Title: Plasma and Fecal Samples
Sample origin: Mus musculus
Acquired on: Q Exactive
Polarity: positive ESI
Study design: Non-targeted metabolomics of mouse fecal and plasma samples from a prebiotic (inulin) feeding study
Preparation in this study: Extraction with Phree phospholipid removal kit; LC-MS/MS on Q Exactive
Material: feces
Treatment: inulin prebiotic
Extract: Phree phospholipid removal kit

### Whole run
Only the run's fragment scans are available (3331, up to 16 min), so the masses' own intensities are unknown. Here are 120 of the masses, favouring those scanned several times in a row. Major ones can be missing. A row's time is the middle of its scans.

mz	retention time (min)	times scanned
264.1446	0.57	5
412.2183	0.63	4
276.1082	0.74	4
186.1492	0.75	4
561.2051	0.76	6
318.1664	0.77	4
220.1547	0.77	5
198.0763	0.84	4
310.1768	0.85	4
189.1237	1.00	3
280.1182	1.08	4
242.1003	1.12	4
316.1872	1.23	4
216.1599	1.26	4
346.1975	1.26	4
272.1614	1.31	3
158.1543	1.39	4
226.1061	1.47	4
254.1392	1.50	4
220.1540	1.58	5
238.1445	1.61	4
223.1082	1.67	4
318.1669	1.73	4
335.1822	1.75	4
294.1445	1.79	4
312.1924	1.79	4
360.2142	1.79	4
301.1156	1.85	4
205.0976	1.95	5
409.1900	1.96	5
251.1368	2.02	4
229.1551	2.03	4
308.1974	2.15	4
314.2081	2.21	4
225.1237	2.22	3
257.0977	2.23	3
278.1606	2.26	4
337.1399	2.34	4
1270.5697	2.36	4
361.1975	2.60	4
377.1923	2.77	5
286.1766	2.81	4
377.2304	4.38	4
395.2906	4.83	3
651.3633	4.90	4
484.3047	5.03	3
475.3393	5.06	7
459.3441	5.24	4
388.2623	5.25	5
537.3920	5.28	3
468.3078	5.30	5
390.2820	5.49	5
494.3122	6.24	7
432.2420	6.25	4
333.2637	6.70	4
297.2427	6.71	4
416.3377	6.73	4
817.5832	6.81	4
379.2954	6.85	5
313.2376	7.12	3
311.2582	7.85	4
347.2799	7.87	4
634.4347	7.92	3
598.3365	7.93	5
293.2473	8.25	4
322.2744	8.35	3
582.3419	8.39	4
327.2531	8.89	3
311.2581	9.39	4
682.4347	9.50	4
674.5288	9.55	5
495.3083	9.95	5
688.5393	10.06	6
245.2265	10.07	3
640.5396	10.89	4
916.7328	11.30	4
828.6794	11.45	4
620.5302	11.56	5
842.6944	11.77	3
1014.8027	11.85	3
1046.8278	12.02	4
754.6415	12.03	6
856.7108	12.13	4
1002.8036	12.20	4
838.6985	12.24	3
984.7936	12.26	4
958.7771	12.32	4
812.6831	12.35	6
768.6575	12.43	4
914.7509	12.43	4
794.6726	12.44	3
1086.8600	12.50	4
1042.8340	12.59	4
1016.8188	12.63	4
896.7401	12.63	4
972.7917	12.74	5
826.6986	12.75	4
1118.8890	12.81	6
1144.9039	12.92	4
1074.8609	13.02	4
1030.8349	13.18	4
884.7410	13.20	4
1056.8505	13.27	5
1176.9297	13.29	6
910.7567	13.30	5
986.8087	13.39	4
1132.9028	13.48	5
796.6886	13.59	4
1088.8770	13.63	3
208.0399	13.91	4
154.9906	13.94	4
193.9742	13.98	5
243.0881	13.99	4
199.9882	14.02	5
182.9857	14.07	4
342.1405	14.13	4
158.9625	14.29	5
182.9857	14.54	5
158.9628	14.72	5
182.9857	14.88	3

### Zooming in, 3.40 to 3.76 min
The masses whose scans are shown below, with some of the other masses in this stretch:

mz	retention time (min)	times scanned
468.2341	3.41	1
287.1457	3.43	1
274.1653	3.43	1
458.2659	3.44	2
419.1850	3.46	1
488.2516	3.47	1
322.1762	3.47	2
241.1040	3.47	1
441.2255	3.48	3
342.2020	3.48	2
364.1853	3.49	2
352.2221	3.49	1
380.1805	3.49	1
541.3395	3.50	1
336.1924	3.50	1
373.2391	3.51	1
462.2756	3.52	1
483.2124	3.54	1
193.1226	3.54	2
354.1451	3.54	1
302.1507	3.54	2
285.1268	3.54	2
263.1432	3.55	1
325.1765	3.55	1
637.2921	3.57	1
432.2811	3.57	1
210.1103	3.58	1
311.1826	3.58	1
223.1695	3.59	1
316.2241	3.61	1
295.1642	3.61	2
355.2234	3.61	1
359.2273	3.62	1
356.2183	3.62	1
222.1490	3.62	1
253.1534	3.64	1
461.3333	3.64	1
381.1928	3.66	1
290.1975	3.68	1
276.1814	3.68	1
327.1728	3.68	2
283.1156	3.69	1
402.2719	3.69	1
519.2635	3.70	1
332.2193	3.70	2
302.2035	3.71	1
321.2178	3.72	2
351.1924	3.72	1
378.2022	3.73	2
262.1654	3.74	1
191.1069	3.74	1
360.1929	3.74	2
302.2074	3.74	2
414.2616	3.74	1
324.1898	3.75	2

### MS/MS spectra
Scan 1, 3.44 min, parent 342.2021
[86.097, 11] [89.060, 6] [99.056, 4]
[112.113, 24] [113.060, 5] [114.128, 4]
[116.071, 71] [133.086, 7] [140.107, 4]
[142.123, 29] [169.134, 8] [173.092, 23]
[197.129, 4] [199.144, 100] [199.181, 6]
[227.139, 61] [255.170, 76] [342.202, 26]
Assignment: C16H28N3O5+; most likely C16H27N3O5 as [M+H]+. No structure assigned. Estimated probability 0.77.
Annotated peaks:
- 342.202 = C16H28N3O5+ precursor
- 255.170 = C13H23N2O3+ (C3H5NO2 lost)
- 227.139 = C11H19N2O3+ (C5H9NO2 lost)
- 199.181 = C11H23N2O+ (C5H5NO4 lost)
- 199.144 = C10H19N2O2+ (C6H9NO3 lost)
- 173.092 = C7H13N2O3+ (C9H15NO2 lost)
- 169.134 = C9H17N2O+ (C7H11NO4 lost)
- 142.123 = C8H16NO+
- 140.107 = C8H14NO+
- 133.086 = C6H13O3+
- 116.071 = C5H10NO2+
- 114.128 = C7H16N+
- 113.060 = C6H9O2+
- 112.113 = C7H14N+
- 99.056 = C4H7N2O+
- 89.060 = C4H9O2+
- 86.097 = C5H12N+

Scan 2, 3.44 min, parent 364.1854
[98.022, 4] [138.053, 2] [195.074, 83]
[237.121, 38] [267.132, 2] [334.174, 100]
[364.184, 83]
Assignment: Elutes with scan 1, and together they fit one molecule, C16H27N3O5, as [M+H]+ there and [M+Na]+ here. The ion is then C16H27N3NaO5+.
Annotated peaks:
- 364.184 = C16H27N3NaO5+ precursor
- 334.174 = C15H25N3NaO4+ (CH2O lost)
- 237.121 = C10H18N2NaO3+ (C6H9NO2 lost)
- 195.074 = C7H12N2NaO3+ (C9H15NO2 lost)

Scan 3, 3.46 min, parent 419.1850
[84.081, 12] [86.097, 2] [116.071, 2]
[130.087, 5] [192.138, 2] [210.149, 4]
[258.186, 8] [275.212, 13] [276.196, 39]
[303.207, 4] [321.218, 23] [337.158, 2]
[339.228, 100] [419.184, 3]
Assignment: Mass differences fit SO3 to 339.228. Low-mass fragments fit 84.081 C5H10N+. Formula candidates: C18H31N2O7S+, score 0.38. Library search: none.

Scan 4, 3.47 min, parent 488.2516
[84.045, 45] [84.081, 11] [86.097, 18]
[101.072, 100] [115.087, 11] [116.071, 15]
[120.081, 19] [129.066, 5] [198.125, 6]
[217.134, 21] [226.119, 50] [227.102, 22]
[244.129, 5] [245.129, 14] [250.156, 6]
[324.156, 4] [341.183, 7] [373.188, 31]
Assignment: Low-mass fragments fit 129.066 C5H9N2O2+, 120.081 C8H10N+, 116.071 C5H10NO2+, 115.087 C5H11N2O+, 101.072 C4H9N2O+, 86.097 C5H12N+, 84.081 C5H10N+, 84.045 C4H6NO+. Formula: undetermined. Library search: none.

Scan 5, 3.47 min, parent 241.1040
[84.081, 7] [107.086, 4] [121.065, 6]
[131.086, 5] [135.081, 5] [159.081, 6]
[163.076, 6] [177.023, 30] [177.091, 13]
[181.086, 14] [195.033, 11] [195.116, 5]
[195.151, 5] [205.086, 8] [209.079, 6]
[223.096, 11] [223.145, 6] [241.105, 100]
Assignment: Low-mass fragments fit 131.086 C10H11+. Formula: undetermined. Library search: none.

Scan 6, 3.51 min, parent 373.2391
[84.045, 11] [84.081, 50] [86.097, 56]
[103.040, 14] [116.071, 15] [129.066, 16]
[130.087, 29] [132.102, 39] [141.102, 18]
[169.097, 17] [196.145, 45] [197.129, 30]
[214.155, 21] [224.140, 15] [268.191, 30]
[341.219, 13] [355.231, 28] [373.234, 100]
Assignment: Low-mass fragments fit 129.066 C5H9N2O2+, 116.071 C5H10NO2+, 103.040 C4H7O3+, 86.097 C5H12N+, 84.081 C5H10N+, 84.045 C4H6NO+. Formula: undetermined. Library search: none.

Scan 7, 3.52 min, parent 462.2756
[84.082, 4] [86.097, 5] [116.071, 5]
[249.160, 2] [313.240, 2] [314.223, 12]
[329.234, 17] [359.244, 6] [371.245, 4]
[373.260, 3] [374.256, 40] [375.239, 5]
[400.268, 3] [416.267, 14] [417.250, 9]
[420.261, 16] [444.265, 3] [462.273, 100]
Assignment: Low-mass fragments fit 116.071 C5H10NO2+, 86.097 C5H12N+, 84.082 C5H10N+. Formula: undetermined. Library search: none.

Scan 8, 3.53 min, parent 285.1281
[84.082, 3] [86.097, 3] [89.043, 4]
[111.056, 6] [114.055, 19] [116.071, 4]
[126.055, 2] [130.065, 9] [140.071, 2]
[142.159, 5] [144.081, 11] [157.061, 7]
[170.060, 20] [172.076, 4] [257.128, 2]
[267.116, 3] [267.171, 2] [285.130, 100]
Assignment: Formula candidates: C13H21N2O3S+, score 0.50. The first would be C13H20N2O3S as [M+H]+. Assuming C13H21N2O3S+: fragments: 267.116 C13H19N2O2S+, 172.076 C11H10NO+, 170.060 C11H8NO+, 157.061 C6H9N2O3+, 144.081 C10H10N+, 140.071 C7H10NO2+, 130.065 C9H8N+, 126.055 C6H8NO2+, 116.071 C5H10NO2+, 114.055 C5H8NO2+, 111.056 C5H7N2O+, 89.043 C4H9S+, 86.097 C5H12N+, 84.082 C5H10N+. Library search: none.

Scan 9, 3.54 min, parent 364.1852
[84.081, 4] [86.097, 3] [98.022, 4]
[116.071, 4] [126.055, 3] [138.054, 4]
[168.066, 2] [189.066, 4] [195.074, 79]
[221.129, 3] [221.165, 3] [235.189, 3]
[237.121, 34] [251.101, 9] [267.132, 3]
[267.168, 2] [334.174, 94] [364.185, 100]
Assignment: Appears at about the same time as scan 1, and the two masses fit one molecule, C16H27N3O5, as [M+H]+ there and [M+Na]+ here. The ion is then C16H27N3NaO5+.
Annotated peaks:
- 364.185 = C16H27N3NaO5+ precursor
- 334.174 = C15H25N3NaO4+ (CH2O lost)
- 251.101 = C10H16N2NaO4+ (C6H11NO lost)
- 237.121 = C10H18N2NaO3+ (C6H9NO2 lost)
- 195.074 = C7H12N2NaO3+ (C9H15NO2 lost)
- 189.066 = C10H9N2O2+
- 116.071 = C5H10NO2+
- 98.022 = C2H5NNaO2+
- 84.081 = C5H10N+

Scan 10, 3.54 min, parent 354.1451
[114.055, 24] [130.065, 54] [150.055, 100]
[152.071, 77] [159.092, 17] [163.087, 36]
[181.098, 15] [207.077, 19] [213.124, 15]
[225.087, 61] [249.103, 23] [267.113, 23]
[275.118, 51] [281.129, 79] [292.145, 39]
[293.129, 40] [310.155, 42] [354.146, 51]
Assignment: C19H20N3O4+; most likely C19H19N3O4 as [M+H]+. No structure assigned. Estimated probability 0.86.
Structure candidates for C19H19N3O4 [M+H]+, most likely first:
- Cc1ncc(CO)c(C2NC(C(=O)O)Cc3c2[nH]c2ccccc32)c1O, p=0.46
- Cc1ncc(CO)c(C=NC(Cc2c[nH]c3ccccc23)C(=O)O)c1O, p=0.09
- O=C(O)C1=CC(=CC=NC(Cc2c[nH]c3ccccc23)C(=O)O)CCN1, p=0.03
- something else, p=0.42
Annotated peaks:
- 354.146 = C19H20N3O4+ precursor
- 310.155 = C18H20N3O2+ (CO2 lost)
- 293.129 = C18H17N2O2+ (CH3NO2 lost)
- 292.145 = C18H18N3O+ (CH2O3 lost)
- 281.129 = C17H17N2O2+ (C2H3NO2 lost)
- 275.118 = C18H15N2O+ (CH5NO3 lost)
- 267.113 = C16H15N2O2+ (C3H5NO2 lost)
- 249.103 = C16H13N2O+ (C3H7NO3 lost)
- 225.087 = C10H13N2O4+ (C9H7N lost)
- 207.077 = C10H11N2O3+ (C9H9NO lost)
- 181.098 = C9H13N2O2+ (C10H7NO2 lost)
- 163.087 = C9H11N2O+ (C10H9NO3 lost)
- 159.092 = C10H11N2+ (C9H9NO4 lost)
- 152.071 = C8H10NO2+
- 150.055 = C8H8NO2+
- 130.065 = C9H8N+
- 114.055 = C5H8NO2+

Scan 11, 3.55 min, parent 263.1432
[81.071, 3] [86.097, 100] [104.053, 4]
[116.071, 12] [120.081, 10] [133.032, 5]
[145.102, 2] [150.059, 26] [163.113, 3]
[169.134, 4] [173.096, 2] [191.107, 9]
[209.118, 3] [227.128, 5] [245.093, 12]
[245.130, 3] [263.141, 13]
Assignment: [M+H]+ of C11H22N2O3S; probably Leu-met, CSCCC(NC(=O)C(N)CC(C)C)C(=O)O or a near isomer. Estimated probability 0.72.
Structure candidates for C11H22N2O3S [M+H]+, most likely first:
- Leu-met, CSCCC(NC(=O)C(N)CC(C)C)C(=O)O, p=0.18
- H-Ile-Met-OH, CCC(C)C(N)C(=O)NC(CCSC)C(=O)O, p=0.07
- something else, p=0.75
Annotated peaks:
- 263.141 = C11H23N2O3S+ precursor
- 169.134 = C9H17N2O+ (C2H6O2S lost)
- 150.059 = C5H12NO2S+ (C6H11NO lost)
- 133.032 = C5H9O2S+ (C6H14N2O lost)
- 120.081 = C8H10N+
- 116.071 = C5H10NO2+ (C6H13NOS lost)
- 104.053 = C4H10NS+ (C7H13NO3 lost)
- 86.097 = C5H12N+ (C6H11NO3S lost)

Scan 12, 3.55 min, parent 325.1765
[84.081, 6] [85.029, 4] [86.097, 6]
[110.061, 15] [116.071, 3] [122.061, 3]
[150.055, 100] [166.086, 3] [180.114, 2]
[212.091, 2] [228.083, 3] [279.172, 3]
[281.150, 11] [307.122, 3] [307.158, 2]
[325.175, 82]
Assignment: Tentative composition C16H25N2O5+. Another ion of the same compound would help confirm this. Estimated probability 0.76.
Annotated peaks:
- 325.175 = C16H25N2O5+ precursor
- 281.150 = C14H21N2O4+ (C2H4O lost)
- 150.055 = C8H8NO2+ (C8H17NO3 lost)
- 110.061 = C6H8NO+
- 86.097 = C5H12N+
- 84.081 = C5H10N+

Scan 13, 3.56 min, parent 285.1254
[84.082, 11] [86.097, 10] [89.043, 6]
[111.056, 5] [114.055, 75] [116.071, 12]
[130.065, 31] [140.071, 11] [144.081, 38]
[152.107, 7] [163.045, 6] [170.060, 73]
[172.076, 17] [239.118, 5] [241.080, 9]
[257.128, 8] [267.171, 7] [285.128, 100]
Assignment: Low-mass fragments fit 152.107 C9H14NO+, 144.081 C10H10N+, 130.065 C9H8N+, 116.071 C5H10NO2+, 114.055 C5H8NO2+, 111.056 C5H7N2O+, 86.097 C5H12N+, 84.082 C5H10N+. Formula: undetermined. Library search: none.

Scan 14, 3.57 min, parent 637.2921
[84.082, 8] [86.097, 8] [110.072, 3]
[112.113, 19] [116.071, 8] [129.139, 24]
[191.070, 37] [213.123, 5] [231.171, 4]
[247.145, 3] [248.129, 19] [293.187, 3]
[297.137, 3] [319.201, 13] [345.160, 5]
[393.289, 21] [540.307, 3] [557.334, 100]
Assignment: Mass differences fit SO3 to 557.334. Low-mass fragments fit 129.139 C7H17N2+, 116.071 C5H10NO2+, 112.113 C7H14N+, 86.097 C5H12N+, 84.082 C5H10N+. Formula: undetermined. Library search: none.

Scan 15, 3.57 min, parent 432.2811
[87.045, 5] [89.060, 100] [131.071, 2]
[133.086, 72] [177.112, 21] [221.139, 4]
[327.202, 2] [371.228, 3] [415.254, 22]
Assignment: [M+NH4]+ of C18H38O10, probably Nonaethylene glycol, OCCOCCOCCOCCOCCOCCOCCOCCOCCO. Estimated probability 0.88.
Structure candidates for C18H38O10 [M+NH4]+, most likely first:
- Nonaethylene glycol, OCCOCCOCCOCCOCCOCCOCCOCCOCCO, p=0.88
- something else, p=0.12
Annotated peaks:
- 415.254 = C18H39O10+ (NH3 lost)
- 177.112 = C8H17O4+
- 133.086 = C6H13O3+
- 89.060 = C4H9O2+
- 87.045 = C4H7O2+

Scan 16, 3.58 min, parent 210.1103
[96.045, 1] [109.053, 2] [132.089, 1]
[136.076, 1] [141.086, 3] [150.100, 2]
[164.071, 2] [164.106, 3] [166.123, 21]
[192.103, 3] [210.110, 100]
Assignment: The ion is C9H17NNaO3+. Another ion of the same compound would help confirm this.

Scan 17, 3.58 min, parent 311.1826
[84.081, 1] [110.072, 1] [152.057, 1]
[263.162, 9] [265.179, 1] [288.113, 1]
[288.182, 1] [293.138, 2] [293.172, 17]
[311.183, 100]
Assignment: Tentative composition C15H28NaO5+. Estimated probability 0.58.
Annotated peaks:
- 311.183 = C15H28NaO5+ precursor
- 293.172 = C15H26NaO4+ (H2O lost)
- 265.179 = C14H26NaO3+ (CH2O2 lost)
- 263.162 = C14H24NaO3+ (CH4O2 lost)

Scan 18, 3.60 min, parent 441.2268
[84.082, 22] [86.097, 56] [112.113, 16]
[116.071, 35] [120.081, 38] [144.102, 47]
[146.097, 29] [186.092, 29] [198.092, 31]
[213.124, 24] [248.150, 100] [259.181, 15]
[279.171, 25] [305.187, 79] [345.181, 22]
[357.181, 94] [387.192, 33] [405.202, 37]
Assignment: Low-mass fragments fit 146.097 C10H12N+, 120.081 C8H10N+, 116.071 C5H10NO2+, 112.113 C7H14N+, 86.097 C5H12N+, 84.082 C5H10N+. Formula: undetermined. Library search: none.

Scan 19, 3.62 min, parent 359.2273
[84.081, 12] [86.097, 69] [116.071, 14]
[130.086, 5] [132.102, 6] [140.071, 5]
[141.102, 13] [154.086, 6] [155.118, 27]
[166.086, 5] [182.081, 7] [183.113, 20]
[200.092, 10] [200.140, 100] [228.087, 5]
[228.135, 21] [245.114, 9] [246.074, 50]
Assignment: Low-mass fragments fit 116.071 C5H10NO2+, 86.097 C5H12N+, 84.081 C5H10N+. Formula: undetermined. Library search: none.

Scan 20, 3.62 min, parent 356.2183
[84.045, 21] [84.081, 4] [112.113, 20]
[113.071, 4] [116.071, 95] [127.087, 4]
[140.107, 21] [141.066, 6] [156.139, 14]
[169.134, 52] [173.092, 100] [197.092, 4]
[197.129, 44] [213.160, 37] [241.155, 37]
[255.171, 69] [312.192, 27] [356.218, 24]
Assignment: Tentative composition C17H30N3O5+. Estimated probability 0.54.
Annotated peaks:
- 356.218 = C17H30N3O5+ precursor
- 312.192 = C15H26N3O4+ (C2H4O lost)
- 255.171 = C13H23N2O3+ (C4H7NO2 lost)
- 241.155 = C12H21N2O3+ (C5H9NO2 lost)
- 213.160 = C11H21N2O2+ (C6H9NO3 lost)
- 197.129 = C10H17N2O2+ (C7H13NO3 lost)
- 173.092 = C7H13N2O3+ (C10H17NO2 lost)
- 169.134 = C9H17N2O+ (C8H13NO4 lost)
- 156.139 = C9H18NO+
- 141.066 = C6H9N2O2+
- 140.107 = C8H14NO+
- 127.087 = C6H11N2O+
- 116.071 = C5H10NO2+
- 113.071 = C5H9N2O+
- 112.113 = C7H14N+
- 84.081 = C5H10N+
- 84.045 = C4H6NO+

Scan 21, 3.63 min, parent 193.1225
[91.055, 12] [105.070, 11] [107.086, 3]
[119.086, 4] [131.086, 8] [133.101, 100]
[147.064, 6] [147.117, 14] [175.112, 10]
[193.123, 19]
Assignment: [M+H-H2O]+ of C12H18O3, probably Jasmonic acid, CCC=CCC1C(=O)CCC1CC(=O)O. Estimated probability 0.76.
Structure candidates for C12H18O3 [M+H-H2O]+, most likely first:
- Jasmonic acid, CCC=CCC1C(=O)CCC1CC(=O)O, p=0.76
- something else, p=0.24
Annotated peaks:
- 193.123 = C12H17O2+ precursor
- 175.112 = C12H15O+ (H2O lost)
- 147.117 = C11H15+ (CH2O2 lost)
- 133.101 = C10H13+ (C2H4O2 lost)
- 131.086 = C10H11+ (C2H6O2 lost)
- 105.070 = C8H9+ (C4H8O2 lost)
- 91.055 = C7H7+ (C5H10O2 lost)

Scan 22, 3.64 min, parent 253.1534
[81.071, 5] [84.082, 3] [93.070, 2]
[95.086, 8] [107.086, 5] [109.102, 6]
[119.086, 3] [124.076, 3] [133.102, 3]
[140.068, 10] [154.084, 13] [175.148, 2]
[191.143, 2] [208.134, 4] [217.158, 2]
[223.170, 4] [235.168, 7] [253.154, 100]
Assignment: [M+Na]+ of C11H22N2O3; a weak lead is H-Ile-Val-OH, CCC(C)C(N)C(=O)NC(C(=O)O)C(C)C or something close to it. Another ion of the same compound would help confirm this. Estimated probability 0.68.
Annotated peaks:
- 253.154 = C11H22N2NaO3+ precursor
- 154.084 = C6H13NNaO2+ (C5H9NO lost)
- 140.068 = C5H11NNaO2+ (C6H11NO lost)
- 133.102 = C10H13+
- 124.076 = C7H10NO+
- 119.086 = C9H11+
- 109.102 = C8H13+ (C3H9N2NaO3 lost)
- 107.086 = C8H11+
- 95.086 = C7H11+ (C4H11N2NaO3 lost)
- 93.070 = C7H9+
- 84.082 = C5H10N+ (C6H12NNaO3 lost)
- 81.071 = C6H9+ (C5H13N2NaO3 lost)

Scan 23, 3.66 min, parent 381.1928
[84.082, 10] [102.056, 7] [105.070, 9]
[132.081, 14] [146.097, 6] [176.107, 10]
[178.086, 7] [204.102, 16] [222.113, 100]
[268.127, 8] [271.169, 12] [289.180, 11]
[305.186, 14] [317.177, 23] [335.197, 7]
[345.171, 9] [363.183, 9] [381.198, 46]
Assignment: Tentative composition C20H29O7+. This scan alone may not settle the call. Some main peaks are unassigned, so the spectrum may be mixed.

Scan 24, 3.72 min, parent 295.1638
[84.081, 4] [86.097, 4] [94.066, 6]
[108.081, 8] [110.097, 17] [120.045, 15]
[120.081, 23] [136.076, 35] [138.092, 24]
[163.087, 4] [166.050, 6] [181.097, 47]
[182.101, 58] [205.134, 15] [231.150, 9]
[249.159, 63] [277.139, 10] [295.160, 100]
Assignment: Mass differences fit CH2O2 to 249.159. Low-mass fragments fit 120.081 C8H10N+, 110.097 C7H12N+, 108.081 C7H10N+, 94.066 C6H8N+, 86.097 C5H12N+, 84.081 C5H10N+. Formula: undetermined. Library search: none.

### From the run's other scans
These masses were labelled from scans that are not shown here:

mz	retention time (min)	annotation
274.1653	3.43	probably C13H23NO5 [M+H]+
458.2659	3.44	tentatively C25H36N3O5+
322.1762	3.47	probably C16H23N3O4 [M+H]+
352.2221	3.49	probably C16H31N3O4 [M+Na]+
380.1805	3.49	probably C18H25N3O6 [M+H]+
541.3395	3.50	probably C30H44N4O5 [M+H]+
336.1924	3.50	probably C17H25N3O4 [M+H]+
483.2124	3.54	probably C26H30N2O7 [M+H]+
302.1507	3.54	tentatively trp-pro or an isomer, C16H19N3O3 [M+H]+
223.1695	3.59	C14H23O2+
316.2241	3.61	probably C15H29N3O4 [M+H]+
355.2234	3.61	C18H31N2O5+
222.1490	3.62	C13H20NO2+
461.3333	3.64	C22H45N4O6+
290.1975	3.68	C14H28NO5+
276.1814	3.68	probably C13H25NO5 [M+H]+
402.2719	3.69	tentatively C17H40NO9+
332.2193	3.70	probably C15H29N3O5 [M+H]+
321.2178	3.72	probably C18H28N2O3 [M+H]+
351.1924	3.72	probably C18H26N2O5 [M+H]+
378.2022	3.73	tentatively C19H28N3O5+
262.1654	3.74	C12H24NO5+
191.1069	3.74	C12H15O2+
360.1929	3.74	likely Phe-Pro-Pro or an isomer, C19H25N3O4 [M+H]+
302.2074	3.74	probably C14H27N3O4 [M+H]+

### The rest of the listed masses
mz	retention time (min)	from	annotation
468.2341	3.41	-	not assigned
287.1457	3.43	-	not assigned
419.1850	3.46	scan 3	not assigned
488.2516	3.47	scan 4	not assigned
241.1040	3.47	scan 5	not assigned
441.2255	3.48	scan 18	not assigned
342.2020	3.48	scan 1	probably C16H27N3O5 [M+H]+
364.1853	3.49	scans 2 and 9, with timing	probably [M+Na]+ of the molecule that gives 342.2020 (C16H27N3O5)
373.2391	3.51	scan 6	not assigned
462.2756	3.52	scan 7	not assigned
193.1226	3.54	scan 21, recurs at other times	likely Jasmonic acid, C12H18O3 [M+H-H2O]+ (perhaps background, or a peak's tail)
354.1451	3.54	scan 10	probably C19H19N3O4 [M+H]+
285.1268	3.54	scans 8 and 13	not assigned
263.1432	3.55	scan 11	likely Leu-met or an isomer, C11H22N2O3S [M+H]+
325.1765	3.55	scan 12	tentatively C16H25N2O5+
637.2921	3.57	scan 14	not assigned
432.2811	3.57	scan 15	likely Nonaethylene glycol, C18H38O10 [M+NH4]+, usually a lab contaminant
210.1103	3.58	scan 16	probably C9H17NNaO3+
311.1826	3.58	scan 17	tentatively C15H28NaO5+
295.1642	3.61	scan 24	not assigned
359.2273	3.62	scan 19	not assigned
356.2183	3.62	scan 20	tentatively C17H30N3O5+
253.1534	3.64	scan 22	tentatively H-Ile-Val-OH or an isomer, C11H22N2O3 [M+Na]+
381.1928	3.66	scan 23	tentatively C20H29O7+ (the spectrum may be mixed)
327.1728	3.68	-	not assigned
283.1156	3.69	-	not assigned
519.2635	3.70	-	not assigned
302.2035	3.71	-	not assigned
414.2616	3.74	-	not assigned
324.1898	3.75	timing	probably [M+Na]+ of the molecule that gives 302.2074 (C14H27N3O4)

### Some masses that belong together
- At 3.48 min, 2 masses probably come from one molecule, C16H27N3O5: 342.2020 [M+H]+ and 364.1853 [M+Na]+.
- At 3.74 min, 2 masses probably come from one molecule, C14H27N3O4: 302.2074 [M+H]+ and 324.1898 [M+Na]+.